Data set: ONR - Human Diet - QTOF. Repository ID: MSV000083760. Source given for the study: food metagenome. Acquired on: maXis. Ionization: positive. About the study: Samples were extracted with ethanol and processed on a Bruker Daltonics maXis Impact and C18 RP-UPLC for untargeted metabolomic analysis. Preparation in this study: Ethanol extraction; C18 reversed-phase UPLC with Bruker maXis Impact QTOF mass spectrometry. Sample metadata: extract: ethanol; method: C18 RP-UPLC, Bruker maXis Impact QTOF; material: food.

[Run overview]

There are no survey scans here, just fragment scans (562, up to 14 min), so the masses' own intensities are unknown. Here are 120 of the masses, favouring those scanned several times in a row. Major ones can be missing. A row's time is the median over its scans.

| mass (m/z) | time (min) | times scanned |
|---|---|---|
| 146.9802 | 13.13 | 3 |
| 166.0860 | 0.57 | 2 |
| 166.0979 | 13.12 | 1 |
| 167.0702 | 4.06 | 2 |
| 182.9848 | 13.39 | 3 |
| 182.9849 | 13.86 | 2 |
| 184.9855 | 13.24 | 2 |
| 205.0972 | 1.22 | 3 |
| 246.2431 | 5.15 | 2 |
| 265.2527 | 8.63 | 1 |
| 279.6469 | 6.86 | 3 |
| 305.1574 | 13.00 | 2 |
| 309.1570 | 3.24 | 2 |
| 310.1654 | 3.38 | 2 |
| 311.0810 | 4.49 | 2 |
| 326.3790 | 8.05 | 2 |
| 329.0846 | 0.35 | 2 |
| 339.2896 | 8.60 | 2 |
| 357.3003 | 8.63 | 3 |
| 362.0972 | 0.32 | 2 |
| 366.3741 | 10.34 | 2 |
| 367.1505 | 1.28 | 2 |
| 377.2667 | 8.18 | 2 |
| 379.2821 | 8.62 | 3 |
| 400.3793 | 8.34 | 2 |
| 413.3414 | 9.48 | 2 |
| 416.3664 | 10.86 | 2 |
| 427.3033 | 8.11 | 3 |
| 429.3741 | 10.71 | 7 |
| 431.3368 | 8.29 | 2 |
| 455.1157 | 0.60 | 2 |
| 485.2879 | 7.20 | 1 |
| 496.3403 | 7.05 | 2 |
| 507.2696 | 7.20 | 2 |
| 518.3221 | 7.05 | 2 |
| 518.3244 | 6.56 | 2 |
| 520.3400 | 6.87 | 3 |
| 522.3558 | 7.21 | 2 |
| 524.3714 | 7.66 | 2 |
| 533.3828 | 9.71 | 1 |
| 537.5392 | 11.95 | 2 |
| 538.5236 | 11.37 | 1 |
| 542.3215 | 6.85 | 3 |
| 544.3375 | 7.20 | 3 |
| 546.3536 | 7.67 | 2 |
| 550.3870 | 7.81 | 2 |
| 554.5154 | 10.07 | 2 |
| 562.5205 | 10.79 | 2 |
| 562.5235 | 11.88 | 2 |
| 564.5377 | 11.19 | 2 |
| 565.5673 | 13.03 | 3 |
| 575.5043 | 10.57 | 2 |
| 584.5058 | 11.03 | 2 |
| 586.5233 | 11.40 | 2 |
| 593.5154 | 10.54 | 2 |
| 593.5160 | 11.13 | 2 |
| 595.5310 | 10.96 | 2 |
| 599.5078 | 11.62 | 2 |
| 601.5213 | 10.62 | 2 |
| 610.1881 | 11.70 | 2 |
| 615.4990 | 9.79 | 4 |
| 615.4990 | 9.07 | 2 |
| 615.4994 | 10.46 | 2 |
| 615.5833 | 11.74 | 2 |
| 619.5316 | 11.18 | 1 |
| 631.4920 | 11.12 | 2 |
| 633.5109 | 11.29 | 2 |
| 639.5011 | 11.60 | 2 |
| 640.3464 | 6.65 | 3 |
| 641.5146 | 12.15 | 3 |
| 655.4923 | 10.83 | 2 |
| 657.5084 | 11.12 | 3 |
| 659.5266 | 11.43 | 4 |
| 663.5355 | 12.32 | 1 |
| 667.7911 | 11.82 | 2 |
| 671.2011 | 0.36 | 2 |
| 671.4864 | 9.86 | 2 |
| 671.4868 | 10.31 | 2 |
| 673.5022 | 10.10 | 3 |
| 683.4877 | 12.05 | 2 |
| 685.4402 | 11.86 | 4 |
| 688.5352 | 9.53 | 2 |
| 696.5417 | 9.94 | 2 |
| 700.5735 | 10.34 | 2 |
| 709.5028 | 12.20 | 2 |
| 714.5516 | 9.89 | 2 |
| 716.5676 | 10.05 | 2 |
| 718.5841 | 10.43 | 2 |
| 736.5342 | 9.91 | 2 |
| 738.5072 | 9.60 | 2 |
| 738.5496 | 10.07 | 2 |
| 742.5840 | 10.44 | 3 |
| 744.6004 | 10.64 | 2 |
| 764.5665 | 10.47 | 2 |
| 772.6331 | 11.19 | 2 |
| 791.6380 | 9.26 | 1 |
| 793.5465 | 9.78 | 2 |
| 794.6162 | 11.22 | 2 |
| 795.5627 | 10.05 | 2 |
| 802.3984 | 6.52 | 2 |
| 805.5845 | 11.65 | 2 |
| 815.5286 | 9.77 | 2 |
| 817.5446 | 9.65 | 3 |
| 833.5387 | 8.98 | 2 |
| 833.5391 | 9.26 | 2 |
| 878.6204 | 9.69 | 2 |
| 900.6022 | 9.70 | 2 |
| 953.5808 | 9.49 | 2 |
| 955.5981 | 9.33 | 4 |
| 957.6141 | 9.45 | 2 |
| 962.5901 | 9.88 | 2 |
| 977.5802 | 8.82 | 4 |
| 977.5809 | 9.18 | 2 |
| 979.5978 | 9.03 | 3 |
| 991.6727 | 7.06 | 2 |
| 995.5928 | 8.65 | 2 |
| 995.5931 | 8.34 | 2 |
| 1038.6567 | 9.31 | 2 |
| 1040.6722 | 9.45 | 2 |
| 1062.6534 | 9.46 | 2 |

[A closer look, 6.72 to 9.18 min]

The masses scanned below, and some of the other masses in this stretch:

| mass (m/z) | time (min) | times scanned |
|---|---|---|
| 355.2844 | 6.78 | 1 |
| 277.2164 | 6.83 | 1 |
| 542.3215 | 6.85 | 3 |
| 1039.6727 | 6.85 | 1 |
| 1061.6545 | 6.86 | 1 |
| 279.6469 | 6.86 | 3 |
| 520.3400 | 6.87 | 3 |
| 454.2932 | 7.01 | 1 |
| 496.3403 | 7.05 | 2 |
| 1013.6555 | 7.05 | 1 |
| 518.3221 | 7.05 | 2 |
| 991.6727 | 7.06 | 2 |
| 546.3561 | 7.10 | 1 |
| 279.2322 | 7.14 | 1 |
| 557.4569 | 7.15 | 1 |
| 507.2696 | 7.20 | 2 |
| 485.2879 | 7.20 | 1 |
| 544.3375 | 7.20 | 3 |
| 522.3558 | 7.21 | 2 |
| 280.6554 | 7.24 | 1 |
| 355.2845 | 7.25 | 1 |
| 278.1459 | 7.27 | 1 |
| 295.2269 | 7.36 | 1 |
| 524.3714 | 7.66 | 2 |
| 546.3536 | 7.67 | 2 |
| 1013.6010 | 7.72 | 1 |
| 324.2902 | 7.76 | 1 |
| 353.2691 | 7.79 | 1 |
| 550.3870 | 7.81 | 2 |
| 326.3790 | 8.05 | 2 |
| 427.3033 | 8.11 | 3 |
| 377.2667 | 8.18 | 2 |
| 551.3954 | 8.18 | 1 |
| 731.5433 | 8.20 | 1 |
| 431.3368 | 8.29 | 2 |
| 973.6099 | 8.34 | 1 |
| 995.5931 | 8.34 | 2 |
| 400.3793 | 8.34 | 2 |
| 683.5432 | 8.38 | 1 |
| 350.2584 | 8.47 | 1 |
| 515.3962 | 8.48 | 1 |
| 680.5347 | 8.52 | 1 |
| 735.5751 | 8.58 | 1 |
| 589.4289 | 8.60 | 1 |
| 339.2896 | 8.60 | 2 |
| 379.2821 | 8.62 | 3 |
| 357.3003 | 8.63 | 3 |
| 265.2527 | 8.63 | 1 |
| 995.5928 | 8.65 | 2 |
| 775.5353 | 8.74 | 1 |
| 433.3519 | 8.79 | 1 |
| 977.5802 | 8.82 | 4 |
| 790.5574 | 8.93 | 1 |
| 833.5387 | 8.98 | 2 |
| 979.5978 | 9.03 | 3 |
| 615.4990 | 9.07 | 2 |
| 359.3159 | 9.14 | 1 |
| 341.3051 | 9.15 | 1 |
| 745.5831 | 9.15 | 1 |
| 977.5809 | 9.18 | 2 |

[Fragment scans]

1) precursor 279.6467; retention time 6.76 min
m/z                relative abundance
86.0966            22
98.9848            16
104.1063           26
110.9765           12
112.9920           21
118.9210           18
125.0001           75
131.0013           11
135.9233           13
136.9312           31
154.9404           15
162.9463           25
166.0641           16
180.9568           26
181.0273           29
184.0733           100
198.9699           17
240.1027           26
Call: Unknown.

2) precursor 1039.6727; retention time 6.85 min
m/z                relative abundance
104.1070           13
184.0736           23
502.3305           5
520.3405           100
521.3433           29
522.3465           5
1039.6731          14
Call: Ion formula probably C52H101N2O14P2+. Some main peaks are unassigned, so the spectrum may be mixed.

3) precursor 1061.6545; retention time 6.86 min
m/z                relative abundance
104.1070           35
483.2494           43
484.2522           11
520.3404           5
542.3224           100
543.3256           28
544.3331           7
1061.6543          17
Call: Ion formula probably C52H100N2NaO14P2+. Some main peaks are unassigned, so the spectrum may be mixed.

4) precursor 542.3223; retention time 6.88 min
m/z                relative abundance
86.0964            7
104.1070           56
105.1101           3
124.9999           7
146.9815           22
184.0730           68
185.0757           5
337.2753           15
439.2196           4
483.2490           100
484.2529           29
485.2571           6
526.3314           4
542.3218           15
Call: Likely the lipid LPC 18:2 (C26H50NO7P, [M+Na]+).
Peaks:
  86.0964 C5H12N+
  104.1070 C5H14NO+
  146.9815 C2H5NaO4P+
  337.2753 C24H35N+•
  483.2490 C23H41NaO7P+ loss of C3H9N
  542.3218 C26H50NNaO7P+ precursor

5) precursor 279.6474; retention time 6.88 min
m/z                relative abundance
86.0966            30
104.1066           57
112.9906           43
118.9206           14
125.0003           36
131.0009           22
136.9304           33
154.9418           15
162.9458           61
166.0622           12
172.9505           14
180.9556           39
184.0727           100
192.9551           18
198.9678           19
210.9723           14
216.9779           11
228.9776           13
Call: Unknown.

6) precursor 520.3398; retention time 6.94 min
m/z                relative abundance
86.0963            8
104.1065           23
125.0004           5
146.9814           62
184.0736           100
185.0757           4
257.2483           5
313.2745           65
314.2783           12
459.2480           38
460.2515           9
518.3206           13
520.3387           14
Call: Elutes with scan 4, and together they fit one molecule, C26H50NO7P, as [M+Na]+ there and [M+H]+ here. A weak lead: LPC 18:2, C26H50NO7P, [M+H]+.
Peaks:
  86.0963 C5H12N+
  104.1065 C5H14NO+
  125.0004 C2H6O4P+
  184.0736 C5H15NO4P+
  257.2483 C16H33O2+
  313.2745 C19H37O3+
  520.3387 C26H51NO7P+ precursor

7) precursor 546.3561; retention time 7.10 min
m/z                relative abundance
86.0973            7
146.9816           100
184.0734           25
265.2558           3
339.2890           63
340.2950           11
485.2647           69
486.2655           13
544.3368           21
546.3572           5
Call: Ion formula C28H53NO7P+; adduct and structure open. Some main peaks are unassigned, so the spectrum may be mixed.

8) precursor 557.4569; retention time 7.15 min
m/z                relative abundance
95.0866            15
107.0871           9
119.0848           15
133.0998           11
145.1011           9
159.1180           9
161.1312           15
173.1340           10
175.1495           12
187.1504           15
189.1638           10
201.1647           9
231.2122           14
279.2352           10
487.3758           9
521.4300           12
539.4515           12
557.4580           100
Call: Ion formula probably C36H61O4+.

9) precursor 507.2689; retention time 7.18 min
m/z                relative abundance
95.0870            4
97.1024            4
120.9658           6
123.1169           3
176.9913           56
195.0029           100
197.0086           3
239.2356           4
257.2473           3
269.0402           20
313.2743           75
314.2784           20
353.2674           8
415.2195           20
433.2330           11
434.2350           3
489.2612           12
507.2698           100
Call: Likely the lipid LPG 16:0 (C22H45O9P, [M+Na]+). This scan alone may not settle the call.
Peaks:
  176.9913 C3H7NaO5P+
  195.0029 C3H9NaO6P+
  269.0402 C6H15NaO8P+
  313.2743 C19H37O3+
  353.2674 C21H37O4+
  433.2330 C19H39NaO7P+ loss of C3H6O2
  507.2698 C22H45NaO9P+ precursor

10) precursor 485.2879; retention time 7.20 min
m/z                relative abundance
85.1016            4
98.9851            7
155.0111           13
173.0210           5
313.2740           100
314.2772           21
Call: Comes out with scan 9, and together they fit one molecule, C22H45O9P, as [M+Na]+ there and [M+H]+ here. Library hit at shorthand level: LPG 16:0 | C22H45O9P | [M+H]+.
Peaks:
  155.0111 C3H8O5P+
  173.0210 C3H10O6P+
  313.2740 C19H37O3+

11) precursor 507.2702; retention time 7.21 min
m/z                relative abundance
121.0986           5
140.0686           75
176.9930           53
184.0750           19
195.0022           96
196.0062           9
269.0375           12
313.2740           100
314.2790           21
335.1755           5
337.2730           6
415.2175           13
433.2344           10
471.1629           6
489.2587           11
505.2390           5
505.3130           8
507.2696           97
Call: Likely the lipid LPG 16:0 (C22H45O9P, [M+Na]+).
Peaks:
  176.9930 C3H7NaO5P+
  195.0022 C3H9NaO6P+
  313.2740 C19H37O3+
  337.2730 C21H37O3+
  433.2344 C21H38O7P+
  489.2587 C22H43NaO8P+ loss of H2O
  507.2696 C22H45NaO9P+ precursor

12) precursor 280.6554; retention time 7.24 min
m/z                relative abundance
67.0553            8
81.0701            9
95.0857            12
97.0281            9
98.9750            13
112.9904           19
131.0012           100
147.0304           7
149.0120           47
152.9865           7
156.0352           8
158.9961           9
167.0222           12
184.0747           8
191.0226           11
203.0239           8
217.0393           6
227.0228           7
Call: Reads as inorganic or metal-containing ion. This scan alone may not settle the call.

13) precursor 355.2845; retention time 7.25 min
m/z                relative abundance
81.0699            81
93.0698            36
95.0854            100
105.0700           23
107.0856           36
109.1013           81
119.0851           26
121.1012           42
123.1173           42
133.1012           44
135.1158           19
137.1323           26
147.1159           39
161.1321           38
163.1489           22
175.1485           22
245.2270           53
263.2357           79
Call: Ion formula C21H39O4+; adduct and structure open. Possibly formed in the source.
Peaks:
  81.0699 C6H9+
  93.0698 C7H9+
  95.0854 C7H11+
  105.0700 C8H9+
  107.0856 C8H11+
  109.1013 C8H13+
  119.0851 C9H11+
  121.1012 C9H13+
  123.1173 C9H15+
  133.1012 C10H13+
  135.1158 C10H15+
  137.1323 C10H17+
  147.1159 C11H15+
  161.1321 C12H17+
  163.1489 C12H19+
  175.1485 C13H19+
  245.2270 C18H29+

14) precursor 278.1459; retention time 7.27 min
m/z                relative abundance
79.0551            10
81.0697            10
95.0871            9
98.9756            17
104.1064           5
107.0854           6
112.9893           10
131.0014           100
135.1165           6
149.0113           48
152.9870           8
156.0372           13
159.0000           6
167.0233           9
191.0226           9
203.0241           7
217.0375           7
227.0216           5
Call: By mass alone: 107.0854 C8H11+, 81.0697 C6H9+.

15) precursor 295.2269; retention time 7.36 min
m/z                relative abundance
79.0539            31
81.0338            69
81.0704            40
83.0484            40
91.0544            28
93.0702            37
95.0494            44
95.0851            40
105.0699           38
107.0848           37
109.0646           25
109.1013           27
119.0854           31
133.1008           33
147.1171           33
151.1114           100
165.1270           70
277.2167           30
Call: Likely the lipid FA 18:3;O (C18H30O3, [M+H]+).
Peaks:
  79.0539 C6H7+
  81.0338 C5H5O+
  81.0704 C6H9+
  83.0484 C5H7O+
  91.0544 C7H7+
  93.0702 C7H9+
  95.0494 C6H7O+
  95.0851 C7H11+
  105.0699 C8H9+
  107.0848 C8H11+
  109.0646 C7H9O+
  109.1013 C8H13+
  119.0854 C9H11+
  133.1008 C10H13+
  147.1171 C11H15+
  151.1114 C10H15O+
  165.1270 C11H17O+
  277.2167 C18H29O2+ loss of H2O

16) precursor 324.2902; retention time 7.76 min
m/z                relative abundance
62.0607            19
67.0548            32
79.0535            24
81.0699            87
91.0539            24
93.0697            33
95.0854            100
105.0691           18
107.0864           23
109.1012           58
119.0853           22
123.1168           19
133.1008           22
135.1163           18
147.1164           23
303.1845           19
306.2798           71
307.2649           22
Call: Ion formula C20H38NO2+; adduct and structure open.
Peaks:
  62.0607 C2H8NO+
  67.0548 C5H7+
  79.0535 C6H7+
  81.0699 C6H9+
  91.0539 C7H7+
  93.0697 C7H9+
  95.0854 C7H11+
  105.0691 C8H9+
  107.0864 C8H11+
  109.1012 C8H13+
  119.0853 C9H11+
  123.1168 C9H15+
  133.1008 C10H13+
  135.1163 C10H15+
  147.1164 C11H15+
  306.2798 C20H36NO+ loss of H2O

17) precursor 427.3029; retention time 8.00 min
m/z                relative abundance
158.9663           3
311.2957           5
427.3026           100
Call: Ion formula C22H44NaO6+; adduct and structure open. This ion alone may not settle the call.

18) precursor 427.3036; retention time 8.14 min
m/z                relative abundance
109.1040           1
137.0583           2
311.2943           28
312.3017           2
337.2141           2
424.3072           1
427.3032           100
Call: Tentatively [3-(2,3-dihydroxypropoxy)-2-hydroxypropyl] hexadecanoate, CCCCCCCCCCCCCCCC(=O)OCC(O)COCC(O)CO or a related isomer (C22H44O6, [M+Na]+). Likely class: Glycerolipids. This ion alone may not settle the call.
Peaks:
  311.2943 C20H39O2+
  427.3032 C22H44NaO6+ precursor

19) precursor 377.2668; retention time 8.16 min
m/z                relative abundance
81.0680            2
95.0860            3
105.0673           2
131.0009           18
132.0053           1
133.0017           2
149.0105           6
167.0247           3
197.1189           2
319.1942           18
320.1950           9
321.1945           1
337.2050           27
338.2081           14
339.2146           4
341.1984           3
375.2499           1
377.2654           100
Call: Ion formula C21H38NaO4+; adduct and structure open. This ion alone may not settle the call.

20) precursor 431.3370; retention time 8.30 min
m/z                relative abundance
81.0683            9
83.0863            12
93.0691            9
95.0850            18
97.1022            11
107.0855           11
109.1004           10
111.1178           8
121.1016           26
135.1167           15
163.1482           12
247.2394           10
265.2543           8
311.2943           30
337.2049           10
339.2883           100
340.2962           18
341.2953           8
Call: Likely formula C24H46O6 ([M+H]+, ion C24H47O6+).
Structure candidates for C24H46O6 [M+H]+, most likely first:
  Diglyceryl monooleate, CCCCCCCCC=CCCCCCCCC(=O)OCC(O)COCC(O)CO 18%
  [2-(2,3-dihydroxypropoxy)-3-hydroxypropyl] octadec-9-enoate, CCCCCCCCC=CCCCCCCCC(=O)OCC(CO)OCC(O)CO 15%
  CCCCCCCCC=CCCCCCCCC(=O)OC(CO)COCC(O)CO 10%
  other 57%
Peaks:
  83.0863 C6H11+
  93.0691 C7H9+
  95.0850 C7H11+
  107.0855 C8H11+
  109.1004 C8H13+
  121.1016 C9H13+
  135.1167 C10H15+
  163.1482 C12H19+
  311.2943 C20H39O2+
  339.2883 C21H39O3+ loss of C3H8O3

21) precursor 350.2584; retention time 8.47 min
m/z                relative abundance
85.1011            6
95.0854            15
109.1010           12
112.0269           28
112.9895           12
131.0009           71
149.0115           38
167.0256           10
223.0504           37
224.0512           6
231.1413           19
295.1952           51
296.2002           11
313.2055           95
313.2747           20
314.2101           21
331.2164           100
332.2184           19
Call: By mass alone: 109.1010 C8H13+, 95.0854 C7H11+, 85.1011 C6H13+.

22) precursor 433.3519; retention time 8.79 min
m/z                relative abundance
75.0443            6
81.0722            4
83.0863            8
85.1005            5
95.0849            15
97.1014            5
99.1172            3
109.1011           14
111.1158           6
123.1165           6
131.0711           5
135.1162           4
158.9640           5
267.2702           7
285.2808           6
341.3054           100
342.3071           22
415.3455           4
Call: Tentatively 3-(2,3-Dihydroxypropoxy)-2-hydroxypropyl stearate, CCCCCCCCCCCCCCCCCC(=O)OCC(O)COCC(O)CO or a related isomer (C24H48O6, [M+H]+). Likely class: Glycerolipids.
Peaks:
  75.0443 C3H7O2+
  83.0863 C6H11+
  85.1005 C6H13+
  95.0849 C7H11+
  97.1014 C7H13+
  109.1011 C8H13+
  111.1158 C8H15+
  123.1165 C9H15+
  131.0711 C6H11O3+
  135.1162 C10H15+
  341.3054 C21H41O3+ loss of C3H8O3

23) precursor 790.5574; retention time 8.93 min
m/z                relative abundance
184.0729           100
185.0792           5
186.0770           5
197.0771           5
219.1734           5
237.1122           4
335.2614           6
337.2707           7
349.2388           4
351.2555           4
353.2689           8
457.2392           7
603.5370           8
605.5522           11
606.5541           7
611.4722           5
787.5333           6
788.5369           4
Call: Likely formula C42H80NO10P ([M+H]+, ion C42H81NO10P+). This scan alone may not settle the call.
Peaks:
  184.0729 C5H15NO4P+
  219.1734 C15H23O+
  353.2689 C21H37O4+

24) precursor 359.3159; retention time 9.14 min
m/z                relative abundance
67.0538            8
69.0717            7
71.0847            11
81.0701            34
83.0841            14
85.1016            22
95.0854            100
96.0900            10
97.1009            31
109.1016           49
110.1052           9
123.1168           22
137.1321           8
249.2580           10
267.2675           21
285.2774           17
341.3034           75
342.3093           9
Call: MG 18:0, C21H42O4, [M+H]+ (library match). Branching and the place of the chain on the backbone are not determined. Class: monoacylglycerol.
Peaks:
  67.0538 C5H7+
  71.0847 C5H11+
  81.0701 C6H9+
  85.1016 C6H13+
  95.0854 C7H11+
  97.1009 C7H13+
  109.1016 C8H13+
  123.1168 C9H15+
  137.1321 C10H17+
  249.2580 C18H33+
  267.2675 C18H35O+ loss of C3H8O3

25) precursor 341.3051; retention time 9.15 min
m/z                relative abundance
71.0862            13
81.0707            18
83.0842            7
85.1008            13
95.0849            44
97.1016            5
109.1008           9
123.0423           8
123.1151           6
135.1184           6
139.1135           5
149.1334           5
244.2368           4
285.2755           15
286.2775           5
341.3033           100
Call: Elutes with scan 24, and the two masses fit one molecule, C21H42O4, as [M+H]+ there and [M+H-H2O]+ here. A weak lead: MG 18:0, C21H42O4, [M+H-H2O]+. This ion alone may not settle the call.
Peaks:
  71.0862 C5H11+
  81.0707 C6H9+
  85.1008 C6H13+
  95.0849 C7H11+
  97.1016 C7H13+
  109.1008 C8H13+
  149.1334 C11H17+
  341.3033 C21H41O3+ precursor

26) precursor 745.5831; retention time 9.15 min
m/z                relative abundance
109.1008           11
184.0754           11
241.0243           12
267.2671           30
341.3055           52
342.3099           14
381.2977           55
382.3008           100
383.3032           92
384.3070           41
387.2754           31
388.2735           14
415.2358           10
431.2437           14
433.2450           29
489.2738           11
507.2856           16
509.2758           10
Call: By mass alone: 109.1008 C8H13+.

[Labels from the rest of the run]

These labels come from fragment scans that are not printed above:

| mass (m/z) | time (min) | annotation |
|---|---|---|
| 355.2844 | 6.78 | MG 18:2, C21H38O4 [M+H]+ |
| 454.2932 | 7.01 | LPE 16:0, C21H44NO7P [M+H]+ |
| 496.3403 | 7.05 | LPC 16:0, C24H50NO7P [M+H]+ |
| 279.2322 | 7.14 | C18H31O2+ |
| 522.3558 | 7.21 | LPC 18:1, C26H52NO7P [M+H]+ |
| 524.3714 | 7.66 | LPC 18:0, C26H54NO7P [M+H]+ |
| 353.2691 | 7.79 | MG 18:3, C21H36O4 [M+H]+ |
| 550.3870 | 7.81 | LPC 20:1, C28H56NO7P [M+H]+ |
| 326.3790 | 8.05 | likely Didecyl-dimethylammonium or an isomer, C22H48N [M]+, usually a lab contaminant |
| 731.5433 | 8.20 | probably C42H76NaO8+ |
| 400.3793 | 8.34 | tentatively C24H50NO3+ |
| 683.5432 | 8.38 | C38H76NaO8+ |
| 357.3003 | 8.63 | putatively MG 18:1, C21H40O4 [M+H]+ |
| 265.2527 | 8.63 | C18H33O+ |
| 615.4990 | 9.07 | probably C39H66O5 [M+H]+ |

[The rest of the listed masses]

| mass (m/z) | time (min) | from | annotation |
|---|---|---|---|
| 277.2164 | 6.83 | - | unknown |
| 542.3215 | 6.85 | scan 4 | likely LPC 18:2, C26H50NO7P [M+Na]+ |
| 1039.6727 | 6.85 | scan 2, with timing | probably [2M+H]+ of the molecule that gives 542.3215 (likely LPC 18:2) |
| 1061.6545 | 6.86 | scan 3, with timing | probably [2M+Na]+ of the molecule that gives 542.3215 (likely LPC 18:2) |
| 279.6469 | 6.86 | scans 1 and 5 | unknown |
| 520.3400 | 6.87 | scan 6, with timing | probably [M+H]+ of the molecule that gives 542.3215 (likely LPC 18:2) |
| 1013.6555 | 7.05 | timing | probably [2M+Na]+ of the molecule that gives 496.3403 (LPC 16:0) |
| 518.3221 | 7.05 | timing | probably [M+Na]+ of the molecule that gives 496.3403 (LPC 16:0) |
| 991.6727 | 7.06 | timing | probably [2M+H]+ of the molecule that gives 496.3403 (LPC 16:0) |
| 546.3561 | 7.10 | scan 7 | probably C28H53NO7P+ (the spectrum may be mixed) |
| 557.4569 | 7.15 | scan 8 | tentatively C36H61O4+ |
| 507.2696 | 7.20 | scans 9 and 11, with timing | probably [M+Na]+ of the molecule that gives 485.2879 (putatively LPG 16:0) |
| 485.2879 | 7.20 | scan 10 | putatively LPG 16:0, C22H45O9P [M+H]+ |
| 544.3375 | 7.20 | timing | probably [M+Na]+ of the molecule that gives 522.3558 (LPC 18:1) |
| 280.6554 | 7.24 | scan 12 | probably an inorganic or metal-containing ion |
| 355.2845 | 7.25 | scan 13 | C21H39O4+ |
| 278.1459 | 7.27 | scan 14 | unknown |
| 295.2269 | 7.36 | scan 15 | likely FA 18:3;O, C18H30O3 [M+H]+ |
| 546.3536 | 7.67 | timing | probably [M+Na]+ of the molecule that gives 524.3714 (LPC 18:0) |
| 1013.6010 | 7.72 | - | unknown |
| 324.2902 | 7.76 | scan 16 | C20H38NO2+ |
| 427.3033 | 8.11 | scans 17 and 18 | tentatively [3-(2,3-dihydroxypropoxy)-2-hydroxypropyl] hexadecanoate or an isomer, C22H44O6 [M+Na]+, usually a lab contaminant |
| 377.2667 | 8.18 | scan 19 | probably C21H38NaO4+ |
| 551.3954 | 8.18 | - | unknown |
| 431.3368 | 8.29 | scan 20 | probably C24H46O6 [M+H]+ |
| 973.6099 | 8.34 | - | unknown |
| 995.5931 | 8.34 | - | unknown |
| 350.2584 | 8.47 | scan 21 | unknown |
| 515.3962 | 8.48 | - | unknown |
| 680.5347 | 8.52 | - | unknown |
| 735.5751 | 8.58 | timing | probably [2M+Na]+ of the molecule that gives 357.3003 (putatively MG 18:1) |
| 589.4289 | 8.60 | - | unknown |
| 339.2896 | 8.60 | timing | probably [M+H-H2O]+ of the molecule that gives 357.3003 (putatively MG 18:1) |
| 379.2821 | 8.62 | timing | probably [M+Na]+ of the molecule that gives 357.3003 (putatively MG 18:1) |
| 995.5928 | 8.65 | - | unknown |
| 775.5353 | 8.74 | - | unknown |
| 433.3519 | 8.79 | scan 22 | tentatively 3-(2,3-Dihydroxypropoxy)-2-hydroxypropyl stearate or an isomer, C24H48O6 [M+H]+, usually a lab contaminant |
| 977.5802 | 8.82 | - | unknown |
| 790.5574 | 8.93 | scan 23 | probably C42H80NO10P [M+H]+ |
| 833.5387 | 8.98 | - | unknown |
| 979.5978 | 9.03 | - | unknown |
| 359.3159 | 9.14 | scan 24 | putatively MG 18:0, C21H42O4 [M+H]+ |
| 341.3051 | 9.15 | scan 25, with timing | probably [M+H-H2O]+ of the molecule that gives 359.3159 (putatively MG 18:0) |
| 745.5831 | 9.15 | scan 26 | unknown |
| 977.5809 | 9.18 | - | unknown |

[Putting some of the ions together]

- At 6.85 min, 4 masses probably come from one molecule, likely LPC 18:2 (C26H50NO7P): 542.3215 [M+Na]+, 520.3400 [M+H]+, 1039.6727 [2M+H]+ and 1061.6545 [2M+Na]+.
- At 7.05 min, 4 masses probably come from one molecule, LPC 16:0 (C24H50NO7P): 496.3403 [M+H]+, 518.3221 [M+Na]+, 991.6727 [2M+H]+ and 1013.6555 [2M+Na]+.
- At 7.20 min, 2 masses probably come from one molecule, putatively LPG 16:0 (C22H45O9P): 485.2879 [M+H]+ and 507.2696 [M+Na]+.
- At 7.21 min, 2 masses probably come from one molecule, LPC 18:1 (C26H52NO7P): 522.3558 [M+H]+ and 544.3375 [M+Na]+.
- At 7.66 min, 2 masses probably come from one molecule, LPC 18:0 (C26H54NO7P): 524.3714 [M+H]+ and 546.3536 [M+Na]+.
- At 8.63 min, 4 masses probably come from one molecule, putatively MG 18:1 (C21H40O4): 357.3003 [M+H]+, 379.2821 [M+Na]+, 339.2896 [M+H-H2O]+ and 735.5751 [2M+Na]+.
- At 9.14 min, 2 masses probably come from one molecule, putatively MG 18:0 (C21H42O4): 359.3159 [M+H]+ and 341.3051 [M+H-H2O]+.